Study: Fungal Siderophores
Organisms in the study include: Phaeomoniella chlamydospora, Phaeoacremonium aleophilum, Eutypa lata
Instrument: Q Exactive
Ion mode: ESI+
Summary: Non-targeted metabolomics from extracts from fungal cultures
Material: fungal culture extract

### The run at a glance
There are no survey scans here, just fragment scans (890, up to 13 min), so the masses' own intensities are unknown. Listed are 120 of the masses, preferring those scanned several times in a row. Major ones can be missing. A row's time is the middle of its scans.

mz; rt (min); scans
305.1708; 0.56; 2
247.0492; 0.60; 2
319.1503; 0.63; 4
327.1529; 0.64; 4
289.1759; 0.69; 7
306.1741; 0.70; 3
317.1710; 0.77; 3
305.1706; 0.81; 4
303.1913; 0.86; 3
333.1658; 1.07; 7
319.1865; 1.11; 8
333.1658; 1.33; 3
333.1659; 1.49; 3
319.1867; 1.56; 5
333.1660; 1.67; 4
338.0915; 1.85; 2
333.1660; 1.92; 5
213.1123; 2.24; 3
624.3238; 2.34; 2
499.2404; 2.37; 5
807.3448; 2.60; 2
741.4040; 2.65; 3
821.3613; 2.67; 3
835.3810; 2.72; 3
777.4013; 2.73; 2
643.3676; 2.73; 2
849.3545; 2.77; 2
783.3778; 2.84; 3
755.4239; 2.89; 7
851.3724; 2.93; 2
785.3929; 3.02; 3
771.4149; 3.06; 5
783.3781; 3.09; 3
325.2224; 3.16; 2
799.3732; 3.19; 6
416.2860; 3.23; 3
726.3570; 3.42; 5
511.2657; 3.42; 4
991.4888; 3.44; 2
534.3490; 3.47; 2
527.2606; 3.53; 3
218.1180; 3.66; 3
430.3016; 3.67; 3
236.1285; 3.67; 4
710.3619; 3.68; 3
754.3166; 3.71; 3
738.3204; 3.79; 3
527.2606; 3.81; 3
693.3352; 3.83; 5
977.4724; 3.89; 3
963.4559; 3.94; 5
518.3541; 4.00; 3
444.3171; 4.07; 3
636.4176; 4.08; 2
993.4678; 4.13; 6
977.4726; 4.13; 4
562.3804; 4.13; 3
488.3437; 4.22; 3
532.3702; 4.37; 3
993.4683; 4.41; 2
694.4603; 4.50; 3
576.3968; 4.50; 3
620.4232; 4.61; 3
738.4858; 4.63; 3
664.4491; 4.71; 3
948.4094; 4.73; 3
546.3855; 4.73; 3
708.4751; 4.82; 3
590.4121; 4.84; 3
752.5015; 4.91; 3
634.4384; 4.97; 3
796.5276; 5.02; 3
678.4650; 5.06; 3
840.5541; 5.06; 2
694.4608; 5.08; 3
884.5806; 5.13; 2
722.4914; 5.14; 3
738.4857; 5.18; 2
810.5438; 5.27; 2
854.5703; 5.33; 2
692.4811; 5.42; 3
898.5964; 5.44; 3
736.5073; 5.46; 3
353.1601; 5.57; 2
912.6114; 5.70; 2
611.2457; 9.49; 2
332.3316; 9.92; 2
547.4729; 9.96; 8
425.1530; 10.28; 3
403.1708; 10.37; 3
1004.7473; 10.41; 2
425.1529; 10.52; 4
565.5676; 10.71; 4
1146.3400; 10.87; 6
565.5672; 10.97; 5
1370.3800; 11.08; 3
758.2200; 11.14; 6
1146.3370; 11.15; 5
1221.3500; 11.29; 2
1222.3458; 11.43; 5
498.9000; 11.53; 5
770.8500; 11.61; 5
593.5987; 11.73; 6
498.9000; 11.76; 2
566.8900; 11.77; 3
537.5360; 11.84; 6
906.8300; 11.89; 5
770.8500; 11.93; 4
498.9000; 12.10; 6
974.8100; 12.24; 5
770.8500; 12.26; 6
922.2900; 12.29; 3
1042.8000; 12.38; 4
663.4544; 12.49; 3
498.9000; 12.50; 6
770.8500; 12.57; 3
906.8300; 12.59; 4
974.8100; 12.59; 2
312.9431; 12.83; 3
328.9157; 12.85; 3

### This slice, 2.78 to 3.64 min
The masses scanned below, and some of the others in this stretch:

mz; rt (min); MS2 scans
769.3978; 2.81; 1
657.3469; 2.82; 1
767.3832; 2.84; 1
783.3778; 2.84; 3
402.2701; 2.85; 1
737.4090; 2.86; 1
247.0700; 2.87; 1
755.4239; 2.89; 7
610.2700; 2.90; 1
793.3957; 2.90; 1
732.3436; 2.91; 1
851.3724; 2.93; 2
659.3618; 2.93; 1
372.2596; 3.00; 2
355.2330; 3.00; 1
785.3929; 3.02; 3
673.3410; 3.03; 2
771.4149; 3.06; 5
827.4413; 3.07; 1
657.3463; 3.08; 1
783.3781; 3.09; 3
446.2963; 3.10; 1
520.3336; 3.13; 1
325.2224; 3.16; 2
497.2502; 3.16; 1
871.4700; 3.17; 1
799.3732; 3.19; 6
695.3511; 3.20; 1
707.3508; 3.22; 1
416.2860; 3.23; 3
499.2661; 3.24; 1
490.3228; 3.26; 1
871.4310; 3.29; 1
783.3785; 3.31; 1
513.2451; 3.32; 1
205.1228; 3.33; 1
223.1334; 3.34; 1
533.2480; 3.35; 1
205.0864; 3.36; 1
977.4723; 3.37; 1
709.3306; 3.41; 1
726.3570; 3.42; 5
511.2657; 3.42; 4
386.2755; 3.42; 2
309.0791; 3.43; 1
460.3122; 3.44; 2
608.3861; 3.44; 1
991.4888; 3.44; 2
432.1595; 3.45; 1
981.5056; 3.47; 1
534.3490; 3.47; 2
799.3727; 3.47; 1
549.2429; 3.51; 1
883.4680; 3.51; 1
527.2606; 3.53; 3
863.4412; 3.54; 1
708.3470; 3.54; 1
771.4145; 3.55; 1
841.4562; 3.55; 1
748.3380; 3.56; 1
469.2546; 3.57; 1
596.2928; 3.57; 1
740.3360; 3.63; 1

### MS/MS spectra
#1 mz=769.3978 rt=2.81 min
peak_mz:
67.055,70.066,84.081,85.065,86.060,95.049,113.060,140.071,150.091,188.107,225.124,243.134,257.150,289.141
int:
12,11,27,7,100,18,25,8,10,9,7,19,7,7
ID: Fragments with one fitting formula: 86.060 C4H8NO+, 84.081 C5H10N+, 70.066 C4H8N+, 67.055 C5H7+.

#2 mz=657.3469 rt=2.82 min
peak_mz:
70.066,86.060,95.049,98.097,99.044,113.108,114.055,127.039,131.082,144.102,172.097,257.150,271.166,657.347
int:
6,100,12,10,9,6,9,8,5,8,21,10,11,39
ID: Fragments with one fitting formula: 114.055 C5H8NO2+, 113.108 C6H13N2+, 98.097 C6H12N+, 86.060 C4H8NO+, 70.066 C4H8N+.

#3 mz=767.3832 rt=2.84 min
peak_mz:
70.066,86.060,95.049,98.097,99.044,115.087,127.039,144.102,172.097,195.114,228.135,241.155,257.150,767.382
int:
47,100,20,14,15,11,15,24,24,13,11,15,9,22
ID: Tentative composition C35H55N6O13+. Estimated probability 0.77.
Peaks: m/z 70.066 C4H8N+; m/z 86.060 C4H8NO+; m/z 95.049 C6H7O+; m/z 98.097 C6H12N+; m/z 99.044 C5H7O2+; m/z 115.087 C5H11N2O+; m/z 127.039 C6H7O3+; m/z 144.102 C7H14NO2+; m/z 172.097 C8H14NO3+; m/z 195.114 C10H15N2O2+; m/z 228.135 C10H18N3O3+; m/z 241.155 C12H21N2O3+; m/z 767.382 precursor

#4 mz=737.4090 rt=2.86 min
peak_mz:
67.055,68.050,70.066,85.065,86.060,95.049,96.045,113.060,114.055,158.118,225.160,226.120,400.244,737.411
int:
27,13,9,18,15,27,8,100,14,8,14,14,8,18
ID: Fragments with one fitting formula: 114.055 C5H8NO2+, 86.060 C4H8NO+, 70.066 C4H8N+, 68.050 C4H6N+, 67.055 C5H7+.

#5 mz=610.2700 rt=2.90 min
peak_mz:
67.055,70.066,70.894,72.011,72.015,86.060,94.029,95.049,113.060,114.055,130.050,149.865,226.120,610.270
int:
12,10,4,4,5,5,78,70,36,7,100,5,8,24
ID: Tentative formulas, best first: C26H44NO15+, score 0.45. Fragments with one fitting formula: 130.050 C5H8NO3+, 114.055 C5H8NO2+, 86.060 C4H8NO+, 70.066 C4H8N+, 67.055 C5H7+.

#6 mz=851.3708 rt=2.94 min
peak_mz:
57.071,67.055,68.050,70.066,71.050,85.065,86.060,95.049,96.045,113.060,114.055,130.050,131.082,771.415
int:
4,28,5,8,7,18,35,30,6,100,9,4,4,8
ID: Fragments with one fitting formula: 114.055 C5H8NO2+, 86.060 C4H8NO+, 70.066 C4H8N+, 67.055 C5H7+.

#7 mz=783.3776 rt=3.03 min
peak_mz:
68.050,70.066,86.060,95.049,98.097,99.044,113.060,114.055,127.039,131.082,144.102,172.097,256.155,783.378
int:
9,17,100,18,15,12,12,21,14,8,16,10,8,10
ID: Tentative composition C35H55N6O14+. Estimated probability 0.69.
Peaks: m/z 68.050 C4H6N+; m/z 70.066 C4H8N+; m/z 86.060 C4H8NO+; m/z 95.049 C6H7O+; m/z 98.097 C6H12N+; m/z 99.044 C5H7O2+; m/z 113.060 C6H9O2+; m/z 114.055 C5H8NO2+; m/z 127.039 C6H7O3+; m/z 131.082 C5H11N2O2+; m/z 144.102 C7H14NO2+; m/z 172.097 C8H14NO3+; m/z 783.378 precursor

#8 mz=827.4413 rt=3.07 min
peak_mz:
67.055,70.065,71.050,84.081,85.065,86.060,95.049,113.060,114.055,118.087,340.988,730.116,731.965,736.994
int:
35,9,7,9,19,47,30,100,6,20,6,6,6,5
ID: Tentative composition C42H67O16+. Estimated probability 0.81.
Peaks: m/z 67.055 C5H7+; m/z 71.050 C4H7O+; m/z 85.065 C5H9O+; m/z 95.049 C6H7O+; m/z 113.060 C6H9O2+

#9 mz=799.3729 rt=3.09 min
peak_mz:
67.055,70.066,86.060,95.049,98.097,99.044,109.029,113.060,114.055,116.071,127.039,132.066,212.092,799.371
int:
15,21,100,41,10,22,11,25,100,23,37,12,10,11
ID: Fragments with one fitting formula: 116.071 C5H10NO2+, 114.055 C5H8NO2+, 98.097 C6H12N+, 86.060 C4H8NO+, 70.066 C4H8N+, 67.055 C5H7+.

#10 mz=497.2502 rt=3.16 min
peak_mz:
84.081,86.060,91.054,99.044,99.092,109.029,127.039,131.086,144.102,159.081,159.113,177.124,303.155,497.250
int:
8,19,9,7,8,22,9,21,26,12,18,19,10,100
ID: Tentative formulas, best first: C24H37N2O9+, score 0.44; C25H41N2O4S2+, score 0.15; C28H37N2O4S+, score 0.12. Fragments with one fitting formula: 131.086 C10H11+, 99.092 C5H11N2+, 91.054 C7H7+, 86.060 C4H8NO+, 84.081 C5H10N+.

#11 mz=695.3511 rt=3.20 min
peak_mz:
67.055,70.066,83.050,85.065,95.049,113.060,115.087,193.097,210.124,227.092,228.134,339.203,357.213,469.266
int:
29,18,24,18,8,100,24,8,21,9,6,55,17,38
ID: Fragments with one fitting formula: 115.087 C5H11N2O+, 70.066 C4H8N+, 67.055 C5H7+.

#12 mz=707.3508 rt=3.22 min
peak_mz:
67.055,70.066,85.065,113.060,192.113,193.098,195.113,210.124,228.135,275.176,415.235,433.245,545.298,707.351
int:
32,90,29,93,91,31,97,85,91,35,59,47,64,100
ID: Losses from the precursor: C6H10O5 to 545.298. Fragments with one fitting formula: 70.066 C4H8N+, 67.055 C5H7+.

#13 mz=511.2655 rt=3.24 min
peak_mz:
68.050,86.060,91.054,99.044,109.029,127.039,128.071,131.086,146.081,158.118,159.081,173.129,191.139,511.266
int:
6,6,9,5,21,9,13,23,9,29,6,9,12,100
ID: Tentative formulas, best first: C25H39N2O9+, score 0.27. Fragments with one fitting formula: 146.081 C6H12NO3+, 131.086 C10H11+, 91.054 C7H7+, 86.060 C4H8NO+, 68.050 C4H6N+.

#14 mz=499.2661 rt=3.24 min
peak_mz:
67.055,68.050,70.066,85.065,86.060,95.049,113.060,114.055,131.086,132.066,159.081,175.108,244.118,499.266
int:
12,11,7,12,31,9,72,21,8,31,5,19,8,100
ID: Fragments with one fitting formula: 131.086 C10H11+, 114.055 C5H8NO2+, 86.060 C4H8NO+, 70.066 C4H8N+, 68.050 C4H6N+, 67.055 C5H7+.

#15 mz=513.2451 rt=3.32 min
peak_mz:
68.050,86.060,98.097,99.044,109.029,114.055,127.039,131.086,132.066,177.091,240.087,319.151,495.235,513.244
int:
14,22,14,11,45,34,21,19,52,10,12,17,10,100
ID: Tentative formulas, best first: C24H37N2O10+, score 0.24. Losses from the precursor: H2O to 495.235. Fragments with one fitting formula: 131.086 C10H11+, 114.055 C5H8NO2+, 98.097 C6H12N+, 86.060 C4H8NO+, 68.050 C4H6N+.

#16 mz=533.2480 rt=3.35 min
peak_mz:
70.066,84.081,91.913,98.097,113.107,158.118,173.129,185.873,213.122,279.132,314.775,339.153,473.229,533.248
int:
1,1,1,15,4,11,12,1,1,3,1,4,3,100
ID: Losses from the precursor: C2H4O2 to 473.229. Fragments with one fitting formula: 113.107 C6H13N2+, 98.097 C6H12N+, 84.081 C5H10N+.

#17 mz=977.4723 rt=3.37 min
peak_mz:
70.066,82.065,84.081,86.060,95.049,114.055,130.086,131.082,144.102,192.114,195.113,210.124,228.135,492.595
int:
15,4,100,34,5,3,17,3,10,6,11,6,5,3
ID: Fragments with one fitting formula: 86.060 C4H8NO+, 84.081 C5H10N+, 70.066 C4H8N+.

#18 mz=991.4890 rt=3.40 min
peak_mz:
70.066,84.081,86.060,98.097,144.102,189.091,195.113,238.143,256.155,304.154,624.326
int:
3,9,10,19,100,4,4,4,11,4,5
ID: Fragments with one fitting formula: 98.097 C6H12N+, 86.060 C4H8NO+, 84.081 C5H10N+.

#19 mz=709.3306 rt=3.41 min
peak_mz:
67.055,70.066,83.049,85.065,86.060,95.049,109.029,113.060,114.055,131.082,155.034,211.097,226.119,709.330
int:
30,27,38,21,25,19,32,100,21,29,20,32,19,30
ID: Fragments with one fitting formula: 114.055 C5H8NO2+, 86.060 C4H8NO+, 70.066 C4H8N+, 67.055 C5H7+.

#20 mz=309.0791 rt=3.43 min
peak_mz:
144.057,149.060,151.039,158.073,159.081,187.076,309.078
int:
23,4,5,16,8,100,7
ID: C15H17O5S+; most likely C15H16O5S as [M+H]+. No structure assigned. Estimated probability 0.75.
Peaks: m/z 151.039 C8H7O3+; m/z 159.081 C11H11O+; m/z 187.076 C12H11O2+; m/z 309.078 precursor

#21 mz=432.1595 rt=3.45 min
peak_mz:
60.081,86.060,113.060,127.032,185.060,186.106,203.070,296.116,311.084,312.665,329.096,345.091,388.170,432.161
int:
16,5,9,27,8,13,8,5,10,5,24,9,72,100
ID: Tentative composition C20H27NNaO8+. This ion alone may not settle the call. Estimated probability 0.74.
Peaks: m/z 60.081 C3H10N+; m/z 86.060 C4H8NO+; m/z 113.060 C6H9O2+; m/z 185.060 C12H9O2+; m/z 203.070 C12H11O3+; m/z 388.170 C19H27NNaO6+ (CO2 lost); m/z 432.161 precursor

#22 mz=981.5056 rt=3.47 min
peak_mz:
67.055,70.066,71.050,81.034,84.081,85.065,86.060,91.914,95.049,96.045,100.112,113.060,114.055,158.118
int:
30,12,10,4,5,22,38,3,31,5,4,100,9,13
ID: Fragments with one fitting formula: 114.055 C5H8NO2+, 86.060 C4H8NO+, 70.066 C4H8N+, 67.055 C5H7+.

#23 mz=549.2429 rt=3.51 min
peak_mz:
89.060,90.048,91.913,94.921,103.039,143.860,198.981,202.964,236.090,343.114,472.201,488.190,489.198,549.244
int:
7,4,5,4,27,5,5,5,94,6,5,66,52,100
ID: Fragments with one fitting formula: 103.039 C4H7O3+, 89.060 C4H9O2+.

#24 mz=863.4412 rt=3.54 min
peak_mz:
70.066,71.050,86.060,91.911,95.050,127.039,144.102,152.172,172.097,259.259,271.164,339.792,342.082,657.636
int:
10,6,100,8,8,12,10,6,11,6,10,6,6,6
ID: Fragments with one fitting formula: 86.060 C4H8NO+, 70.066 C4H8N+.

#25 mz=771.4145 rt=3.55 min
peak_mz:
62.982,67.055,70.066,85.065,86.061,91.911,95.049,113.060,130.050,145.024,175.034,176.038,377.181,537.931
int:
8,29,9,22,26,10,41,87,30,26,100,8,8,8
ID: C35H59N6O13+; most likely C35H58N6O13 as [M+H]+. No structure assigned. Estimated probability 0.77. Class: Carboxylic acids and derivatives.
Peaks: m/z 67.055 C5H7+; m/z 70.066 C4H8N+; m/z 85.065 C5H9O+; m/z 86.061 C4H8NO+; m/z 95.049 C6H7O+; m/z 113.060 C6H9O2+; m/z 130.050 C5H8NO3+

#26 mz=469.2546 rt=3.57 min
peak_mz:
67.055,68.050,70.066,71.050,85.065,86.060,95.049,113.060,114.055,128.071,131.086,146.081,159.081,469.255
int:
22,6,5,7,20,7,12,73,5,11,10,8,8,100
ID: Tentative formulas, best first: C23H37N2O8+, score 0.46. Fragments with one fitting formula: 146.081 C6H12NO3+, 131.086 C10H11+, 114.055 C5H8NO2+, 86.060 C4H8NO+, 70.066 C4H8N+, 68.050 C4H6N+, 67.055 C5H7+.

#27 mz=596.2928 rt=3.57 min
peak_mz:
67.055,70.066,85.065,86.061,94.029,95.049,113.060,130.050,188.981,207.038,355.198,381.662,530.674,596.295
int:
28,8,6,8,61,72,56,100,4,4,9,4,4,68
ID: Fragments with one fitting formula: 86.061 C4H8NO+, 70.066 C4H8N+, 67.055 C5H7+.

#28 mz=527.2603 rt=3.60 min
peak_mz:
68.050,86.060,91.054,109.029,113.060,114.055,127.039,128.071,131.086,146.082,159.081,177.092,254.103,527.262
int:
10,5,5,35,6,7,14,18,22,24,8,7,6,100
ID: Fragments with one fitting formula: 131.086 C10H11+, 114.055 C5H8NO2+, 91.054 C7H7+, 86.060 C4H8NO+, 68.050 C4H6N+.

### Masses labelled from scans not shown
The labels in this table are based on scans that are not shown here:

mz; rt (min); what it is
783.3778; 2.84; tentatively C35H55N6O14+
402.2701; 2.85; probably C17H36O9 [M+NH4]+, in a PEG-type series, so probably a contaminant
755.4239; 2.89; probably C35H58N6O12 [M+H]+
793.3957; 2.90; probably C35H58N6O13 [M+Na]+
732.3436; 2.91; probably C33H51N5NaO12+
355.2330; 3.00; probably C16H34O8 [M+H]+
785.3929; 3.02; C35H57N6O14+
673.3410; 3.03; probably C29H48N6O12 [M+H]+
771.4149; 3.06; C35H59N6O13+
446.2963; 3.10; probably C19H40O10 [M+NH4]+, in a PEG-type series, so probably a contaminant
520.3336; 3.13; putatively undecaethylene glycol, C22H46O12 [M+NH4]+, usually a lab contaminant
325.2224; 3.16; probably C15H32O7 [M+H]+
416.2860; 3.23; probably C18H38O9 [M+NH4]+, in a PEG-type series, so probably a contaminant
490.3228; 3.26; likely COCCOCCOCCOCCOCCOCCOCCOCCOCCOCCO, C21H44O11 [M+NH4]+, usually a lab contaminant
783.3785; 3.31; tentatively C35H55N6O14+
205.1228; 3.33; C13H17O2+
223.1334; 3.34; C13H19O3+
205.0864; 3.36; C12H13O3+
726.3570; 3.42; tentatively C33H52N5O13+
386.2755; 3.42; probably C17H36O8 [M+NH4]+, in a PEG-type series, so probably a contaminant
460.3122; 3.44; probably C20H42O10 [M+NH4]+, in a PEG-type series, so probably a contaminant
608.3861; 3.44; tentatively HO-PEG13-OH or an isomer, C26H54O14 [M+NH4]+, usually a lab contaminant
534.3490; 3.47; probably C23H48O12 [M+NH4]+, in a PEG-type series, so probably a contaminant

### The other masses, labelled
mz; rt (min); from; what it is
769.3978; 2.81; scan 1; unknown
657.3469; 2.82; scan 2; unknown
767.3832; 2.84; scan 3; tentatively C35H55N6O13+
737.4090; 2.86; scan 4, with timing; probably [M+H-H2O]+ of the molecule that gives 755.4239 (C35H58N6O12)
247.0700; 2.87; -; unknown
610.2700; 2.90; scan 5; unknown
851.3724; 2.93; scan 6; unknown
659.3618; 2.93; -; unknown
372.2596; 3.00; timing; probably [M+NH4]+ of the molecule that gives 355.2330 (C16H34O8)
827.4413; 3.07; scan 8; tentatively C42H67O16+
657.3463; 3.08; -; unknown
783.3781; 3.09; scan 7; tentatively C35H55N6O14+
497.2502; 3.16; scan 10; unknown
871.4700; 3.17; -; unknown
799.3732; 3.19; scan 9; unknown
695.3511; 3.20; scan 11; unknown
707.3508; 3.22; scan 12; unknown
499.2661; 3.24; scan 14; unknown
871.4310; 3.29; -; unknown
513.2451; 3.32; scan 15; unknown
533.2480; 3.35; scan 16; unknown
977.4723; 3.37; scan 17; unknown
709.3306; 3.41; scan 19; unknown
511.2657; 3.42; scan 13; unknown
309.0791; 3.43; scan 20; probably C15H16O5S [M+H]+
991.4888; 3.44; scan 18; unknown
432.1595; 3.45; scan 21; tentatively C20H27NNaO8+
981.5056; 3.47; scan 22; unknown
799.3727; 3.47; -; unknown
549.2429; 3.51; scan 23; unknown
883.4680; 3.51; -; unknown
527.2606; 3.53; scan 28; unknown
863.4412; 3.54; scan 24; unknown
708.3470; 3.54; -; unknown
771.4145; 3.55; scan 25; probably C35H58N6O13 [M+H]+
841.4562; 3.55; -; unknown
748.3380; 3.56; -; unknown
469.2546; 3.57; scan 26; unknown
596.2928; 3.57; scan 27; unknown
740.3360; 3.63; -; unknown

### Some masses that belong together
- At 2.89 min, 2 masses probably come from one molecule, C35H58N6O12: 755.4239 [M+H]+ and 737.4090 [M+H-H2O]+.
- At 3.00 min, 2 masses probably come from one molecule, C16H34O8: 355.2330 [M+H]+ and 372.2596 [M+NH4]+.